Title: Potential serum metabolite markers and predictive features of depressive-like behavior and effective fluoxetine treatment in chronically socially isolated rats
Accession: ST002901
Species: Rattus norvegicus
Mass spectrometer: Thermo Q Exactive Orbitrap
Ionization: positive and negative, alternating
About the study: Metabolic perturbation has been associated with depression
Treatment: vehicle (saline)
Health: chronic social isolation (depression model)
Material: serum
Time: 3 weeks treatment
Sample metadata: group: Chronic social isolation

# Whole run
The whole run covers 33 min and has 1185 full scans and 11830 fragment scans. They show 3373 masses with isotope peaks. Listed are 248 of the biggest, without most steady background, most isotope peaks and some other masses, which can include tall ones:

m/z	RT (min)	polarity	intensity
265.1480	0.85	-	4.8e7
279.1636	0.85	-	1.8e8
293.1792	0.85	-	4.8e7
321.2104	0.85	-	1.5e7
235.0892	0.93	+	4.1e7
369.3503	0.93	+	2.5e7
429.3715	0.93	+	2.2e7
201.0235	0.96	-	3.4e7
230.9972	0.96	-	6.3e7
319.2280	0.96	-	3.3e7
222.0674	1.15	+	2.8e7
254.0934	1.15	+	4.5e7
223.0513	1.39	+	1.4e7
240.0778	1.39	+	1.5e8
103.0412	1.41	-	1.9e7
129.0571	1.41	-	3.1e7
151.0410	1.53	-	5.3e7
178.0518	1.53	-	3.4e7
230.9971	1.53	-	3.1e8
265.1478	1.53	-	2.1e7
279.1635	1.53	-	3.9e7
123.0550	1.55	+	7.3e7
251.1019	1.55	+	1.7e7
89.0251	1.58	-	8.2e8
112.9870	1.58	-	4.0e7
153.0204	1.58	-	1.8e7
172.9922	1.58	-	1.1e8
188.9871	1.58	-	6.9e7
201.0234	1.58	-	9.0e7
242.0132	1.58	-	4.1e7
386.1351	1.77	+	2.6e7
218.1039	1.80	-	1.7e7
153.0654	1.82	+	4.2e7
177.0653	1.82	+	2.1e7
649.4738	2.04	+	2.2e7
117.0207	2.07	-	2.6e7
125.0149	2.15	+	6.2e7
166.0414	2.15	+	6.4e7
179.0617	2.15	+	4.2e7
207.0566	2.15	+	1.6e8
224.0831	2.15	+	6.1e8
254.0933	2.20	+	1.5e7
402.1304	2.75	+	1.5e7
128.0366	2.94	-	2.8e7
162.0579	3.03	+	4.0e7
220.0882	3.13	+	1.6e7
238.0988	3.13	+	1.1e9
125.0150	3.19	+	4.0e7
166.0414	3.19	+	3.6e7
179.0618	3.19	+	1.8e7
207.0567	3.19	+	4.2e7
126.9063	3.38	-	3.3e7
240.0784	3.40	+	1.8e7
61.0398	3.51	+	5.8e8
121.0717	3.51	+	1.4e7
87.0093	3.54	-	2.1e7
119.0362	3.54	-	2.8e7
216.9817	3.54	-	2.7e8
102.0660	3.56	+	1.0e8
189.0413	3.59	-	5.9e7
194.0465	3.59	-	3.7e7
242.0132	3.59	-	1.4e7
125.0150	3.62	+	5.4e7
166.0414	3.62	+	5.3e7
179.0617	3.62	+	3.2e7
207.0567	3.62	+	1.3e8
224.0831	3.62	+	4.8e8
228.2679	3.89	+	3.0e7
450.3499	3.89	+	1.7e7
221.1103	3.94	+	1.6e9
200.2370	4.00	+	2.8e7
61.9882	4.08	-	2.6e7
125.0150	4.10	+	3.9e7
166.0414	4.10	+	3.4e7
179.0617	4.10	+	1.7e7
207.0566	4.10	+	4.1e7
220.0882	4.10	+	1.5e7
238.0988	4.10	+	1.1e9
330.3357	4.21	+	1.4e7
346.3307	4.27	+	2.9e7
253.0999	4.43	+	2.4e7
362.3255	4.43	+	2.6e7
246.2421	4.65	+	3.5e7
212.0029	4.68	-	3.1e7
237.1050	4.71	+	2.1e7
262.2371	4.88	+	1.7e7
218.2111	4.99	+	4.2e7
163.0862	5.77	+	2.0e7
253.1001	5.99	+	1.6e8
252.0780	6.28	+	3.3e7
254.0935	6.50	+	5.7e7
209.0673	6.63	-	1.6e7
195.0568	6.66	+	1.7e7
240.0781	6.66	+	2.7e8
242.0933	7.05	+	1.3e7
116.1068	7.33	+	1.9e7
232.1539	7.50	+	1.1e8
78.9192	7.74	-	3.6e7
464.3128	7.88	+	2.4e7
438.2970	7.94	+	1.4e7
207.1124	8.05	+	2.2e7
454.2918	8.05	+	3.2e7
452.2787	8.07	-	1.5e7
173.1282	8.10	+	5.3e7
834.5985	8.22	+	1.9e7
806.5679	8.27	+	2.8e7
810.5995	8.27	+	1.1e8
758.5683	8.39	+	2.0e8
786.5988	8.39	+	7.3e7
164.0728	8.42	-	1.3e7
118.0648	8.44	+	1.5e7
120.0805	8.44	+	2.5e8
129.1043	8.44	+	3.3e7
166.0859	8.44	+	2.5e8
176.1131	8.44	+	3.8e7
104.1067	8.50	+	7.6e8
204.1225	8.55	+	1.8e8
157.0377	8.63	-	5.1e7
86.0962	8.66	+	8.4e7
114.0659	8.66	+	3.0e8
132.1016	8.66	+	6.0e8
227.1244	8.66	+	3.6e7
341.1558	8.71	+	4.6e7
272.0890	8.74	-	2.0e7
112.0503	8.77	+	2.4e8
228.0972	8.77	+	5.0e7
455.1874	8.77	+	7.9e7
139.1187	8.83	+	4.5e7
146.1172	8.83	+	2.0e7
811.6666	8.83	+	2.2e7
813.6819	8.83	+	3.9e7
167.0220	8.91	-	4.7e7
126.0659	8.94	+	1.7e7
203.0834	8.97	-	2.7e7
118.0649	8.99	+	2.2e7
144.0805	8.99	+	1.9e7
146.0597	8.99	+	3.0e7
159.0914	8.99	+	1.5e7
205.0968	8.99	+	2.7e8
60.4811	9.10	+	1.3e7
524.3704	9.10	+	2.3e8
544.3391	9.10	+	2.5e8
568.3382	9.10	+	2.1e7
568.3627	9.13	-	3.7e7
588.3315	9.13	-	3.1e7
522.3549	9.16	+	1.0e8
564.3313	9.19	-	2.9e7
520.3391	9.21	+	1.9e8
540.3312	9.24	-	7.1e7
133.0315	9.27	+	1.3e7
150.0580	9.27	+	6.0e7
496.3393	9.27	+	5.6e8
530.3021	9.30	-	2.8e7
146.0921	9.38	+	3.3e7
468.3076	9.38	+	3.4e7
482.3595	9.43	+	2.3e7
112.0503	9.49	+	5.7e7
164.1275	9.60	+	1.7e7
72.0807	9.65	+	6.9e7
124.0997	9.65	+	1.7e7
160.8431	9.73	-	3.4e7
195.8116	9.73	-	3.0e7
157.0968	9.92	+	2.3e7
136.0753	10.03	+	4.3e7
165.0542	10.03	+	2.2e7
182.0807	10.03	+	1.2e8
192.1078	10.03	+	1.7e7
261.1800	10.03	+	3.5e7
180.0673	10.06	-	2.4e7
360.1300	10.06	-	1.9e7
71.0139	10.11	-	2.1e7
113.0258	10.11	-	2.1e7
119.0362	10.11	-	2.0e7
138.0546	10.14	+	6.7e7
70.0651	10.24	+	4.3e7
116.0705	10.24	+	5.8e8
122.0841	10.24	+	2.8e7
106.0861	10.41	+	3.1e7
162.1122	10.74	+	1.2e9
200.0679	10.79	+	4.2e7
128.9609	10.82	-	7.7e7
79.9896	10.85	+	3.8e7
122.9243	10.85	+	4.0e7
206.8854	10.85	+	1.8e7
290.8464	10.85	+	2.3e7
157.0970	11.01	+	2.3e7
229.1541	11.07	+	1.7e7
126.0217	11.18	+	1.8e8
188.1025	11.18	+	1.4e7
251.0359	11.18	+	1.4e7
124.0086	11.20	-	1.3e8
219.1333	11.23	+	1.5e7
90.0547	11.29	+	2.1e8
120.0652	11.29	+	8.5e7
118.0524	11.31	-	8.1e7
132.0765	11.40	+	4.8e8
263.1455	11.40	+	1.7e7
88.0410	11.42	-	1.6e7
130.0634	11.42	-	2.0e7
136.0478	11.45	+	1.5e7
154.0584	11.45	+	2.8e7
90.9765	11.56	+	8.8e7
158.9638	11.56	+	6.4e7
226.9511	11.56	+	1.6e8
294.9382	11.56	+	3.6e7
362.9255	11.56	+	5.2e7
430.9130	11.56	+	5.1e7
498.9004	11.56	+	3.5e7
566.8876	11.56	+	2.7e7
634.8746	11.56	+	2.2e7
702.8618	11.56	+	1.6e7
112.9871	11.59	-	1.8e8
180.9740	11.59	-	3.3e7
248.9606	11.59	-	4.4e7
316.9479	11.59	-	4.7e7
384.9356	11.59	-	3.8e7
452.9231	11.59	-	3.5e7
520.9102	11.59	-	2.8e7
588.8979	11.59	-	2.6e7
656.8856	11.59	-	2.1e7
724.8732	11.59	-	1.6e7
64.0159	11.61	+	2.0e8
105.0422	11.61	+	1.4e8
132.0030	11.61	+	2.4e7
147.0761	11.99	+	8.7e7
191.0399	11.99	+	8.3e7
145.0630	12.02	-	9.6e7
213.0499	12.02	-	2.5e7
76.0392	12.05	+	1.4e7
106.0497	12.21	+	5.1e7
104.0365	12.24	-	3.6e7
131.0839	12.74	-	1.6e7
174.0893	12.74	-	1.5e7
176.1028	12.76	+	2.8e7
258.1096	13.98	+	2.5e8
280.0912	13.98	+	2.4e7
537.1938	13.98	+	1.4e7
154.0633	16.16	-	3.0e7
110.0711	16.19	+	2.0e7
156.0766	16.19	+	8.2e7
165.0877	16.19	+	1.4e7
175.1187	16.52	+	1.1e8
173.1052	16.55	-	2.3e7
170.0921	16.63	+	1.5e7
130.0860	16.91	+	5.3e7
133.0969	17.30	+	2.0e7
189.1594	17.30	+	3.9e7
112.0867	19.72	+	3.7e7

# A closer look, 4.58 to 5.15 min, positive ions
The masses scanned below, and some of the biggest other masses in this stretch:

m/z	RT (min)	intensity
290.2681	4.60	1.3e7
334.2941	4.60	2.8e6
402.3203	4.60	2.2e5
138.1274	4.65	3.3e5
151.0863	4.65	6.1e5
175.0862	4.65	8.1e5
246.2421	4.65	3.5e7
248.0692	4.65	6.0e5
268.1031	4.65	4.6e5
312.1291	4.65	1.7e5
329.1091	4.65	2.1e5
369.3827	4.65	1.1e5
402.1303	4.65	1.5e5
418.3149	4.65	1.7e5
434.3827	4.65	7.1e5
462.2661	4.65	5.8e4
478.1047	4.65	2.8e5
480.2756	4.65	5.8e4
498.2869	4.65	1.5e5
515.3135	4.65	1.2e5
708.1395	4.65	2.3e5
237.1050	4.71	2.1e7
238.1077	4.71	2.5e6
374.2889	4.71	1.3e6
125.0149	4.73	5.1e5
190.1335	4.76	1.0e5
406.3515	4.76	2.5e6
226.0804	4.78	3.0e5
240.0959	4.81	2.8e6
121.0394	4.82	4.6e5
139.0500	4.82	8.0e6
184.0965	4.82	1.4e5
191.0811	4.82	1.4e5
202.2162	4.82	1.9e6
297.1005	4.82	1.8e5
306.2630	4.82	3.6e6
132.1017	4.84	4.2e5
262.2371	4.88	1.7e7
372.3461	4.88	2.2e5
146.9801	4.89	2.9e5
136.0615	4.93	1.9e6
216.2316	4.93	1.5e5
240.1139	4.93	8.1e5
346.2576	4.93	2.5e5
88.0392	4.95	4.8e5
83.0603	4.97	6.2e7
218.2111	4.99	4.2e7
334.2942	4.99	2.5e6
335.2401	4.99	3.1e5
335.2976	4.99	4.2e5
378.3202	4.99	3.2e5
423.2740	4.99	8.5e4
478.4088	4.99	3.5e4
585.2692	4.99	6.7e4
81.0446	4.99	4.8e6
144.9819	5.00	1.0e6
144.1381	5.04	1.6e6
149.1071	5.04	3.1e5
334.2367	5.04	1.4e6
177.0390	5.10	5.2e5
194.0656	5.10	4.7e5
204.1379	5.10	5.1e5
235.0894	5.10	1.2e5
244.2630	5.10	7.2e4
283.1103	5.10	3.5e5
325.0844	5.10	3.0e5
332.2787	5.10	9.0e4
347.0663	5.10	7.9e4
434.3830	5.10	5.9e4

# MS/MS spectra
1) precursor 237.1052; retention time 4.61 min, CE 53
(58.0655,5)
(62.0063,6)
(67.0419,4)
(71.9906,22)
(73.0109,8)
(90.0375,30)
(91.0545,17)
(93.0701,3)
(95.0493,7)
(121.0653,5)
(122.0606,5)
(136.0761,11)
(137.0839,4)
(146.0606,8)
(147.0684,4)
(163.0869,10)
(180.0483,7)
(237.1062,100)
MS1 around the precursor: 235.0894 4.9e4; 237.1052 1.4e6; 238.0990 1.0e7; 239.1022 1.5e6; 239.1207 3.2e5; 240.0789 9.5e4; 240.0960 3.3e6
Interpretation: Peaks explained: 136.0761 C8H10NO+, 91.0545 C7H7+, 90.0375 C3H8NS+, 71.9906 C2H2NS+. Tentatively 4-(5,6-dihydro-4H-1,3-thiazin-2-ylamino)-3,5-dimethylphenol, Cc1cc(O)cc(C)c1NC1=NCCCS1 or a related isomer (C12H16N2OS, [M+H]+). Confidence 0.52.
Ranked candidates for C12H16N2OS [M+H]+: 4-(5,6-dihydro-4H-1,3-thiazin-2-ylamino)-3,5-dimethylphenol, Cc1cc(O)cc(C)c1NC1=NCCCS1, p=0.41; 3-(5,6-dihydro-4H-1,3-thiazin-2-ylamino)-2,4-dimethylphenol, Cc1ccc(O)c(C)c1NC1=NCCCS1, p=0.14; not listed, p=0.45

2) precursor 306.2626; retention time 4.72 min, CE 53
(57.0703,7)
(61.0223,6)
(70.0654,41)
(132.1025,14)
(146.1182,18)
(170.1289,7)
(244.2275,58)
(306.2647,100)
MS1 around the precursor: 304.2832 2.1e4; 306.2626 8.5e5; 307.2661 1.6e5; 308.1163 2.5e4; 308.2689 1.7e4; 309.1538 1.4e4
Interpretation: Assigned ions: 244.2275 C14H30NO2+, 146.1182 C7H16NO2+, 70.0654 C4H8N+. Ion C16H36NO4+, likely [M+H]+ of C16H35NO4; structure open. Confidence 0.96.
Ranked candidates for C16H35NO4 [M+H]+: 2-[2-[2-(2-hydroxyethoxy)ethyl-octylamino]ethoxy]ethanol, CCCCCCCCN(CCOCCO)CCOCCO, p=0.48; not listed, p=0.52

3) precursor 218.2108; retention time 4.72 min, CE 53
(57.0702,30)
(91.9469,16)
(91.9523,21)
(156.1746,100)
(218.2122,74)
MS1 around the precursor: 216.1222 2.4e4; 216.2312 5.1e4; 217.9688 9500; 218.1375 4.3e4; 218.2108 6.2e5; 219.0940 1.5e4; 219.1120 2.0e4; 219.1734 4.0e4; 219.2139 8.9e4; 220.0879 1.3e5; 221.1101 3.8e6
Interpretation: Fragment formulas: 156.1746 C10H22N+, 57.0702 C4H9+. Best ion formula, uncertain: C12H28NO2+. Confidence 0.88.
Ranked candidates for C12H27NO2 [M+H]+: 2-(10-aminodecoxy)ethanol, NCCCCCCCCCCOCCO, p=0.35; 2-[3-(heptylamino)propoxy]ethanol, CCCCCCCNCCCOCCO, p=0.04; not listed, p=0.61

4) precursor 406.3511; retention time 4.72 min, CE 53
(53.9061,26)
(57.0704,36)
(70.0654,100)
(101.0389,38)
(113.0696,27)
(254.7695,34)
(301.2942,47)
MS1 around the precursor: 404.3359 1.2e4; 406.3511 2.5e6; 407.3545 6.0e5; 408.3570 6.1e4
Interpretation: Best ion formula, uncertain: C22H48NO5+. This scan alone may not settle the call. Confidence 0.69.
Ranked candidates for C22H47NO5 [M+H]+: CCCCCCCCCCCCN(CCOCCO)CCOCCOCCO, p=0.30; not listed, p=0.70

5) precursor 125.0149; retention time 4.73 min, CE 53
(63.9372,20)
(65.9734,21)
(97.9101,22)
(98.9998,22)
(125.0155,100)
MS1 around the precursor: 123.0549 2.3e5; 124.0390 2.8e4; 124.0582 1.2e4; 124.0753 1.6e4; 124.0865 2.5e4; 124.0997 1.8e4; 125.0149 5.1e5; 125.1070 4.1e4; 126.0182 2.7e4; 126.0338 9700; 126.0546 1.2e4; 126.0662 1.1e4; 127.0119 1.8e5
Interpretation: The ion is C7H6Cl+. Possibly formed in the source.

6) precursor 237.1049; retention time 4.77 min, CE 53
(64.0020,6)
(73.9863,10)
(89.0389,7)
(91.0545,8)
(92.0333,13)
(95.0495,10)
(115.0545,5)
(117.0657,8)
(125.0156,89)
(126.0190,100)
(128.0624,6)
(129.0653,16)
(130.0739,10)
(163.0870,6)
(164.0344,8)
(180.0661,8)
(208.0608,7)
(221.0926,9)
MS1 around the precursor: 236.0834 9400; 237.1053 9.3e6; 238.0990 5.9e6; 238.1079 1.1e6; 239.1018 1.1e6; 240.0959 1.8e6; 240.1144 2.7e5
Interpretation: The ion is C12H17N2OS+. This scan alone may not settle the call. Much of the strong signal is not assigned to this ion.

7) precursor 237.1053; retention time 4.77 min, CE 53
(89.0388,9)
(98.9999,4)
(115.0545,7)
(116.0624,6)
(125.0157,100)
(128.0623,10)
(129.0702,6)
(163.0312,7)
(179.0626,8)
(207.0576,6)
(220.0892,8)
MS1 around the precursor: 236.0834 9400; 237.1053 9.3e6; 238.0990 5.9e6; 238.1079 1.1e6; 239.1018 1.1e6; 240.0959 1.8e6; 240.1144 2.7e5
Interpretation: The ion is C12H17N2OS+. This scan alone may not settle the call.

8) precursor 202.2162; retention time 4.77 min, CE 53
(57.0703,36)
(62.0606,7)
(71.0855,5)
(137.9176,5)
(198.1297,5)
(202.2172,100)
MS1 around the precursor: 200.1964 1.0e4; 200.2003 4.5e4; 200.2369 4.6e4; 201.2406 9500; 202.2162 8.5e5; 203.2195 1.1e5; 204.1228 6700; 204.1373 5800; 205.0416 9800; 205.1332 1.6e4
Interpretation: Peaks explained: 62.0606 C2H8NO+, 57.0703 C4H9+. The ion is C12H28NO+. Confidence 0.99.

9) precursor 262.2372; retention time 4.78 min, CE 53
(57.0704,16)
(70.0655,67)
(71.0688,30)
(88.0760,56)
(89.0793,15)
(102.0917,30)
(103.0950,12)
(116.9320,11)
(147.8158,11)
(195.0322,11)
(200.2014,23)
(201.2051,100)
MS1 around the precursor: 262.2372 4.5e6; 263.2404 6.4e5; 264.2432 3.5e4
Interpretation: Assigned ions: 88.0760 C4H10NO+, 70.0655 C4H8N+. Best ion formula, uncertain: C14H32NO3+. Confidence 0.67.
Ranked candidates for C14H31NO3 [M+H]+: 2-[2-(2-hydroxyethoxy)ethyl-octylamino]ethanol, CCCCCCCCN(CCO)CCOCCO, p=0.25; not listed, p=0.75

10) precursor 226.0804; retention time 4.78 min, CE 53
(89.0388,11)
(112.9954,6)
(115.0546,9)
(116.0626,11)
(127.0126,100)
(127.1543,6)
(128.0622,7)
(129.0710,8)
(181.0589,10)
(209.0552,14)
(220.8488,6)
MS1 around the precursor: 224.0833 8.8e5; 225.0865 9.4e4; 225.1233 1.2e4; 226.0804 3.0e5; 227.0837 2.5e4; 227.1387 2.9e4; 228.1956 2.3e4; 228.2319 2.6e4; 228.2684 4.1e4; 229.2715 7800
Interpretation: Losses from the precursor: NH3 to 209.0552. The ion is C12H15ClNO+. The selected precursor is its M+2 isotope peak.

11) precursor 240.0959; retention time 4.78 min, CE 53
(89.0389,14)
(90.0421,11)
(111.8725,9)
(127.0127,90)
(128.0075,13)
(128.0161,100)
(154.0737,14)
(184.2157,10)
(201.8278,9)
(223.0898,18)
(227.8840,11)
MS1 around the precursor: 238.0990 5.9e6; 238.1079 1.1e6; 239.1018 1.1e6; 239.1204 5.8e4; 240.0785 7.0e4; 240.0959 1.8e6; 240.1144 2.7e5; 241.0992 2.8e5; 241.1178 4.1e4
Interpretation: The ion is C13H17ClNO+. The selected precursor is its M+2 isotope peak.

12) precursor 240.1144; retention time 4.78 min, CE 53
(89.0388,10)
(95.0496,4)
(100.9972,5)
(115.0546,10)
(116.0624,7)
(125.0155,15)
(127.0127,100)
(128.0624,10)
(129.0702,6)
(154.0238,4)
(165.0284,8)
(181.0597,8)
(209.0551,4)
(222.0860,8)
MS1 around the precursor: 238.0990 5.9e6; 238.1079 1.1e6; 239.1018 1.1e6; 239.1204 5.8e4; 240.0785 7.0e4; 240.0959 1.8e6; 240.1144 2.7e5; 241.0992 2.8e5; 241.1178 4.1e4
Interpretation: No confident formula. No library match. The spectrum may be mixed.

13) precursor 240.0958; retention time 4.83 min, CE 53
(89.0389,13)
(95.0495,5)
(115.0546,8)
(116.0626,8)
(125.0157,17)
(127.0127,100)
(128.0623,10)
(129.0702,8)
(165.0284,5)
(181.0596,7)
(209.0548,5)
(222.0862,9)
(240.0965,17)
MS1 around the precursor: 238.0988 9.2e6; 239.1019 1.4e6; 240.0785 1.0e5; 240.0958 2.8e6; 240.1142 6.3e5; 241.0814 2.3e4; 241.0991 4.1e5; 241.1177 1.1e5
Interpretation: The ion is C13H17ClNO+. The selected precursor is its M+2 isotope peak.

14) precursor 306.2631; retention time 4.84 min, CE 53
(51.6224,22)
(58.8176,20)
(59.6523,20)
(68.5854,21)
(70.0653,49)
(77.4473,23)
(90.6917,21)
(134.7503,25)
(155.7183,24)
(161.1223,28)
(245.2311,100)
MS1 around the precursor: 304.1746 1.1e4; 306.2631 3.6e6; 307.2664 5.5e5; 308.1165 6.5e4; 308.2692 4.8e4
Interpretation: The ion is C16H36NO4+. This scan alone may not settle the call. Much of the strong signal is not assigned to this ion.

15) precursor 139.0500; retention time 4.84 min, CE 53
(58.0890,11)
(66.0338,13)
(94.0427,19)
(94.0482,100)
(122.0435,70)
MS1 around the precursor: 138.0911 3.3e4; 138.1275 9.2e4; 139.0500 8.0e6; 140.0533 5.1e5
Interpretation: Ion C6H7N2O2+, likely [M+H]+ of C6H6N2O2; structure open. Much of the strong signal is not assigned to this ion.

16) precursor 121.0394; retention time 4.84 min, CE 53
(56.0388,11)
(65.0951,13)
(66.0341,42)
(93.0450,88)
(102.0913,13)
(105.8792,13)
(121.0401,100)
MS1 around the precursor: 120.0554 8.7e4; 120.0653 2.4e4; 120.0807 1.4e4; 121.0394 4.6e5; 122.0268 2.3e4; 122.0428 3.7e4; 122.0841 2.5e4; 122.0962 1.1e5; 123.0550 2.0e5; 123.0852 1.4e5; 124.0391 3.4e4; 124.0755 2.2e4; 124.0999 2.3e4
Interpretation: Comes out with scan 15, and the two masses fit one molecule, C6H6N2O2, as [M+H]+ there and [M+H-H2O]+ here. The ion is then C6H5N2O+.

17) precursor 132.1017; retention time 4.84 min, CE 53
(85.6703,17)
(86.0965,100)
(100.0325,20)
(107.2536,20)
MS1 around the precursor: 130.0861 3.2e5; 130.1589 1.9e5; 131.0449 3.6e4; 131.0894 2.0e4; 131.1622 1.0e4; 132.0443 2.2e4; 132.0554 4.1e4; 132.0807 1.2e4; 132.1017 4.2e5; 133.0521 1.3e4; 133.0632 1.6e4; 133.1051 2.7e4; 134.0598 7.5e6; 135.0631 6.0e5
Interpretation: Losses from the precursor: CH2O2 to 86.0965. Ion C6H14NO2+, likely [M+H]+ of C6H13NO2; structure open. This scan alone may not settle the call. Confidence 0.75.
Ranked candidates for C6H13NO2 [M+H]+: Isoleucine, CCC(C)C(N)C(=O)O, p=0.25; Leucine, CC(C)CC(N)C(=O)O, p=0.05; not listed, p=0.70

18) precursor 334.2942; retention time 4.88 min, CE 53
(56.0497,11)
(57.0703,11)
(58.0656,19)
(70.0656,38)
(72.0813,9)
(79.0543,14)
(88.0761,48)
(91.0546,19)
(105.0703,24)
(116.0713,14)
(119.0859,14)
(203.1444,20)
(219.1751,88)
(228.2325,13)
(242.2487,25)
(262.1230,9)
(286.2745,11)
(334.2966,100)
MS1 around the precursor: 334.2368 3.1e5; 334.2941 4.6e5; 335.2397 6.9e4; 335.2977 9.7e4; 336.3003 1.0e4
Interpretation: Best ion formula, uncertain: C18H40NO4+. This spectrum alone may not be enough to confirm it. Confidence 0.68.
Ranked candidates for C18H39NO4 [M+H]+: 2-[2-[decyl-[2-(2-hydroxyethoxy)ethyl]amino]ethoxy]ethanol, CCCCCCCCCCN(CCOCCO)CCOCCO, p=0.44; not listed, p=0.56

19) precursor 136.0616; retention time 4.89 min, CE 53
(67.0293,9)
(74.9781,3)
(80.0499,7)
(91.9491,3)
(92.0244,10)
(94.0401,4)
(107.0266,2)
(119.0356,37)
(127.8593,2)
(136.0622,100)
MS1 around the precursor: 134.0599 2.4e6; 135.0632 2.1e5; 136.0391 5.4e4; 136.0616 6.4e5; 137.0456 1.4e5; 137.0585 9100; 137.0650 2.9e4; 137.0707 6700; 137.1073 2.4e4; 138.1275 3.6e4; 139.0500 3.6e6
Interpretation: Fragments: 119.0356 C5H3N4+, 94.0401 C4H4N3+, 92.0244 C4H2N3+, 67.0293 C3H3N2+. The ion is C5H6N5+. Confidence 1.00.

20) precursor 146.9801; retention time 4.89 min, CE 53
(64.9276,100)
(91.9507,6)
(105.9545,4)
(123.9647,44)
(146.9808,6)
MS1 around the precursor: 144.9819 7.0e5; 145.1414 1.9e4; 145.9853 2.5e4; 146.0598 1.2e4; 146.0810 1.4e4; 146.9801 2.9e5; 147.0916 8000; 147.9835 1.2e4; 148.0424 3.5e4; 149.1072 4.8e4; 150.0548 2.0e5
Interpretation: Reads as inorganic or metal-containing ion. Confidence 0.80.

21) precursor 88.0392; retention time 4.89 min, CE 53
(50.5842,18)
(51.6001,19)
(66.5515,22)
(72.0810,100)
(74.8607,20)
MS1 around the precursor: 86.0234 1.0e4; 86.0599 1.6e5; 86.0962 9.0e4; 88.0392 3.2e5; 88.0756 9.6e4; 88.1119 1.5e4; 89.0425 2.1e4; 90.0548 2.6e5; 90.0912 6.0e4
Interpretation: Best ion formula, uncertain: C3H6NO2+. This scan alone may not settle the call. Much of the strong signal is not assigned to this ion.

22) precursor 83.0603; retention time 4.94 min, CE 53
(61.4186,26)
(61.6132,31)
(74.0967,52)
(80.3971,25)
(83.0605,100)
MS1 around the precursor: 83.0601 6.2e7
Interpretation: Best ion formula, uncertain: C4H7N2+. This scan alone may not settle the call. Much of the strong signal is not assigned to this ion.

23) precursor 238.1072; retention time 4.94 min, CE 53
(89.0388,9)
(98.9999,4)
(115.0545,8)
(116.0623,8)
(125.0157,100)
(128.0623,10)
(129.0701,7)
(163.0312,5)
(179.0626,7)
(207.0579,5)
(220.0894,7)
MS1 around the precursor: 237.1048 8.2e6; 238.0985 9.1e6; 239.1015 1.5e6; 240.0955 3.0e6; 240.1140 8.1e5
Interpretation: No confident formula. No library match. The spectrum may be mixed.

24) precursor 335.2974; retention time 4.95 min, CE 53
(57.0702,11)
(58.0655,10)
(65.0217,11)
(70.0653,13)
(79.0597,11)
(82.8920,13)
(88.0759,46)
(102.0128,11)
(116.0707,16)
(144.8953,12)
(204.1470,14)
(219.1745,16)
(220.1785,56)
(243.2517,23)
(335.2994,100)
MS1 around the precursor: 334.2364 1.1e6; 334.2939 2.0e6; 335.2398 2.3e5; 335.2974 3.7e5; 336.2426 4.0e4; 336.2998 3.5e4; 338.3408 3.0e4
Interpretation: No confident formula. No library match.

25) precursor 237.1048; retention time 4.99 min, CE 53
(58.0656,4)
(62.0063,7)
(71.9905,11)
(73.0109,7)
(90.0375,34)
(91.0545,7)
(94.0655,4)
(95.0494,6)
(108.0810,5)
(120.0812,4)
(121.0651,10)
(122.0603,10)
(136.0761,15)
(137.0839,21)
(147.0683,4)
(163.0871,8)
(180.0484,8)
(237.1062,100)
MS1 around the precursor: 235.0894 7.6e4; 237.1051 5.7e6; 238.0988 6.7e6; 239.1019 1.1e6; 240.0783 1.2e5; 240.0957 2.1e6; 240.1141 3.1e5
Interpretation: Assigned ions: 136.0761 C8H10NO+, 90.0375 C3H8NS+. Tentatively 4-(5,6-dihydro-4H-1,3-thiazin-2-ylamino)-3,5-dimethylphenol, Cc1cc(O)cc(C)c1NC1=NCCCS1 or a related isomer (C12H16N2OS, [M+H]+). Confidence 0.52.
Ranked candidates for C12H16N2OS [M+H]+: 4-(5,6-dihydro-4H-1,3-thiazin-2-ylamino)-3,5-dimethylphenol, Cc1cc(O)cc(C)c1NC1=NCCCS1, p=0.41; 3-(5,6-dihydro-4H-1,3-thiazin-2-ylamino)-2,4-dimethylphenol, Cc1ccc(O)c(C)c1NC1=NCCCS1, p=0.14; not listed, p=0.45

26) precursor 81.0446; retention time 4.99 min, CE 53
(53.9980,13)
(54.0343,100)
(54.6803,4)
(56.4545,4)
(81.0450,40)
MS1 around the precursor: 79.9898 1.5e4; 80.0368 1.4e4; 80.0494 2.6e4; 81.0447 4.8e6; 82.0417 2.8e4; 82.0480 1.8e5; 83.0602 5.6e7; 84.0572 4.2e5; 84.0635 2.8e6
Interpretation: Losses from the precursor: HCN to 54.0343. Ion C4H5N2+, likely [M+H]+ of C4H4N2; structure open. Confidence 0.88.
Ranked candidates for C4H4N2 [M+H]+: Pyrimidine, c1cncnc1, p=0.29; Pyridazine, c1ccnnc1, p=0.07; Pyrazine, c1cnccn1, p=0.07; not listed, p=0.57

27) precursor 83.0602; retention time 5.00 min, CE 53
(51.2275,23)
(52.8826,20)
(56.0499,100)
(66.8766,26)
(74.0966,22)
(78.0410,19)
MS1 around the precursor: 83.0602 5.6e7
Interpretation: Losses from the precursor: HCN to 56.0499. Ion C4H7N2+, likely [M+H]+ of C4H6N2; structure open. Much of the strong signal is not assigned to this ion.

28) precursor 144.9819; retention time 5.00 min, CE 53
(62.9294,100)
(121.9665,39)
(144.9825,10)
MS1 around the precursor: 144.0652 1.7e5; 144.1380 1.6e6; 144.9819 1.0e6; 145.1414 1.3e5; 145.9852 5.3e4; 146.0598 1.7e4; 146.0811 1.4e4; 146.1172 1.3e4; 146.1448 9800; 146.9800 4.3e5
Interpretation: Reads as inorganic or metal-containing ion. Confidence 0.80.

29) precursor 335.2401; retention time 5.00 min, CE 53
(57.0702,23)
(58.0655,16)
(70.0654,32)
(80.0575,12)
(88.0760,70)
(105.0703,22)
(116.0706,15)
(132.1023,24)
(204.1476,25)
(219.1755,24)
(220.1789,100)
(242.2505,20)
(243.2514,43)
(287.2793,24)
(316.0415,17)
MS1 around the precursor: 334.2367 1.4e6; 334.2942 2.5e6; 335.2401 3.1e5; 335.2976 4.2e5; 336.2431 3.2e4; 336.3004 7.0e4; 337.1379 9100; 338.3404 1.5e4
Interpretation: Best ion formula, uncertain: C20H32NO3+. The selected precursor is its M+1 isotope peak. The spectrum may be mixed.

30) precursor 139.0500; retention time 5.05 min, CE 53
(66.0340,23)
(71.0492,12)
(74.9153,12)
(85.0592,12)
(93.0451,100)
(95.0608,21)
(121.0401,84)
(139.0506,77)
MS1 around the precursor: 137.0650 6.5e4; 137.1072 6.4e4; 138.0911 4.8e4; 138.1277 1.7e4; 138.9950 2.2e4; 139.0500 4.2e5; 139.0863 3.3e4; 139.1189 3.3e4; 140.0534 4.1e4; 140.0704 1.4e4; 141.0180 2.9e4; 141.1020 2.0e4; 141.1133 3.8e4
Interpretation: Losses from the precursor: H2O to 121.0401, CO2 to 95.0608, CH2O2 to 93.0451. Assigned ions: 121.0401 C6H5N2O+, 95.0608 C5H7N2+, 93.0451 C5H5N2+, 71.0492 C4H7O+, 66.0340 C4H4N+. [M+H]+ of C6H6N2O2; best candidate, uncertain: Urocanic acid, O=C(O)C=Cc1cnc[nH]1. Confidence 0.61. Likely class: Azoles.
Ranked candidates for C6H6N2O2 [M+H]+: Urocanic acid, O=C(O)C=Cc1cnc[nH]1, p=0.61; not listed, p=0.39

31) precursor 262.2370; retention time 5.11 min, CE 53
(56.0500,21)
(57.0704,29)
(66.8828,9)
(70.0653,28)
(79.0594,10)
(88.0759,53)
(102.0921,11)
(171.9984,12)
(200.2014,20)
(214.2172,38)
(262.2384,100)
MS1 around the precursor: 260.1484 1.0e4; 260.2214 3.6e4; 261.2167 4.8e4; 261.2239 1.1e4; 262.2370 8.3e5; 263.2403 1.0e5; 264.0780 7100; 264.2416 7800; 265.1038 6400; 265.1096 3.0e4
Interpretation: Fragments: 214.2172 C13H28NO+, 200.2014 C12H26NO+, 88.0759 C4H10NO+, 70.0653 C4H8N+, 57.0704 C4H9+, 56.0500 C3H6N+. The ion is C14H32NO3+. Confidence 0.99. Likely class: Organonitrogen compounds.

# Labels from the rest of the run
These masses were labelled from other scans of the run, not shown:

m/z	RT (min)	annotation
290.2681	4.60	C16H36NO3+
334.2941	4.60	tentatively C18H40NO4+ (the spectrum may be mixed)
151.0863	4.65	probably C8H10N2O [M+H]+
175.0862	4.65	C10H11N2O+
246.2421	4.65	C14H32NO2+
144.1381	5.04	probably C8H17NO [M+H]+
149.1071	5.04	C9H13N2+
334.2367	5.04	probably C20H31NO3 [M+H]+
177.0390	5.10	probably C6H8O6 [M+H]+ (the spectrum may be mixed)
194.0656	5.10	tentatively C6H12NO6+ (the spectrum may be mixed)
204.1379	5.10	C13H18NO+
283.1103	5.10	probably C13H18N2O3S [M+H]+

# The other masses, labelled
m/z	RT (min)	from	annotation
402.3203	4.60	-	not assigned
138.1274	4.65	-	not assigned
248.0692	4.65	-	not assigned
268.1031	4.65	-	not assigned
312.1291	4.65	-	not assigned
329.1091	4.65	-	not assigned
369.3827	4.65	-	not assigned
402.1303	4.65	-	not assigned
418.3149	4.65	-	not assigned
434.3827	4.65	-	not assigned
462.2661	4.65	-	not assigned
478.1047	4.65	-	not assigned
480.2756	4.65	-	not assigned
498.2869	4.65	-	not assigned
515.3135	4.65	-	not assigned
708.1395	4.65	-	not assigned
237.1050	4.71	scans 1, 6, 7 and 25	tentatively 4-(5,6-dihydro-4H-1,3-thiazin-2-ylamino)-3,5-dimethylphenol or an isomer, C12H16N2OS [M+H]+
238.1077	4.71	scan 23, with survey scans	probably an isotope peak of 237.1050
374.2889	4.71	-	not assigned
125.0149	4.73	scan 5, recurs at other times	probably C7H6Cl+ (perhaps background, or a peak's tail)
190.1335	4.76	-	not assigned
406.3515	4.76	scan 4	tentatively C22H48NO5+
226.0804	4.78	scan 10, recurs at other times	perhaps an isotope peak of C12H15ClNO+ (perhaps background, or a peak's tail)
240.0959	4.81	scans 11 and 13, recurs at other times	perhaps an isotope peak of C13H17ClNO+ (perhaps background, or a peak's tail)
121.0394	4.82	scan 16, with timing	probably [M+H-H2O]+ of the molecule that gives 139.0500 (tentatively Urocanic acid)
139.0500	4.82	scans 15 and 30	tentatively Urocanic acid, C6H6N2O2 [M+H]+
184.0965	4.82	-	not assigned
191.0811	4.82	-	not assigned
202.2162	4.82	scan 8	C12H28NO+
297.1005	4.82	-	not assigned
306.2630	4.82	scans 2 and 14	probably C16H35NO4 [M+H]+
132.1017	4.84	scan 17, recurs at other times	probably C6H13NO2 [M+H]+ (perhaps background, or a peak's tail)
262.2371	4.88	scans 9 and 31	tentatively C14H32NO3+
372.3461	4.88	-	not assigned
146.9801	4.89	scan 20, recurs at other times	probably an inorganic or metal-containing ion (perhaps background, or a peak's tail)
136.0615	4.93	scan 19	C5H6N5+
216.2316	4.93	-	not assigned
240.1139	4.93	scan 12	not assigned
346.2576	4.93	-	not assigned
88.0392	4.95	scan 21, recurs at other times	tentatively C3H6NO2+ (the spectrum may be mixed) (perhaps background, or a peak's tail)
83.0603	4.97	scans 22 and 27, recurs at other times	probably C4H6N2 [M+H]+ (the spectrum may be mixed) (perhaps background, or a peak's tail)
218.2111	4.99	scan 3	tentatively C12H28NO2+
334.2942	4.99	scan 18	tentatively C18H40NO4+
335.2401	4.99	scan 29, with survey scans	probably an isotope peak of 334.2367
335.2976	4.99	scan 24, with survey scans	probably an isotope peak of 334.2942
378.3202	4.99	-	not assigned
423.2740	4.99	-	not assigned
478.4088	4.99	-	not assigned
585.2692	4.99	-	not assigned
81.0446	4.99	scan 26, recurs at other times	probably C4H4N2 [M+H]+ (perhaps background, or a peak's tail)
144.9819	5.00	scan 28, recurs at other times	probably an inorganic or metal-containing ion (perhaps background, or a peak's tail)
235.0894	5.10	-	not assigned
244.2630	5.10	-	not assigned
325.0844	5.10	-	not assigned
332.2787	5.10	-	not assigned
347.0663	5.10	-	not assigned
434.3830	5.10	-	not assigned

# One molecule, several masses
- At 4.82 min, 2 masses probably come from one molecule, tentatively Urocanic acid (C6H6N2O2): 139.0500 [M+H]+ and 121.0394 [M+H-H2O]+.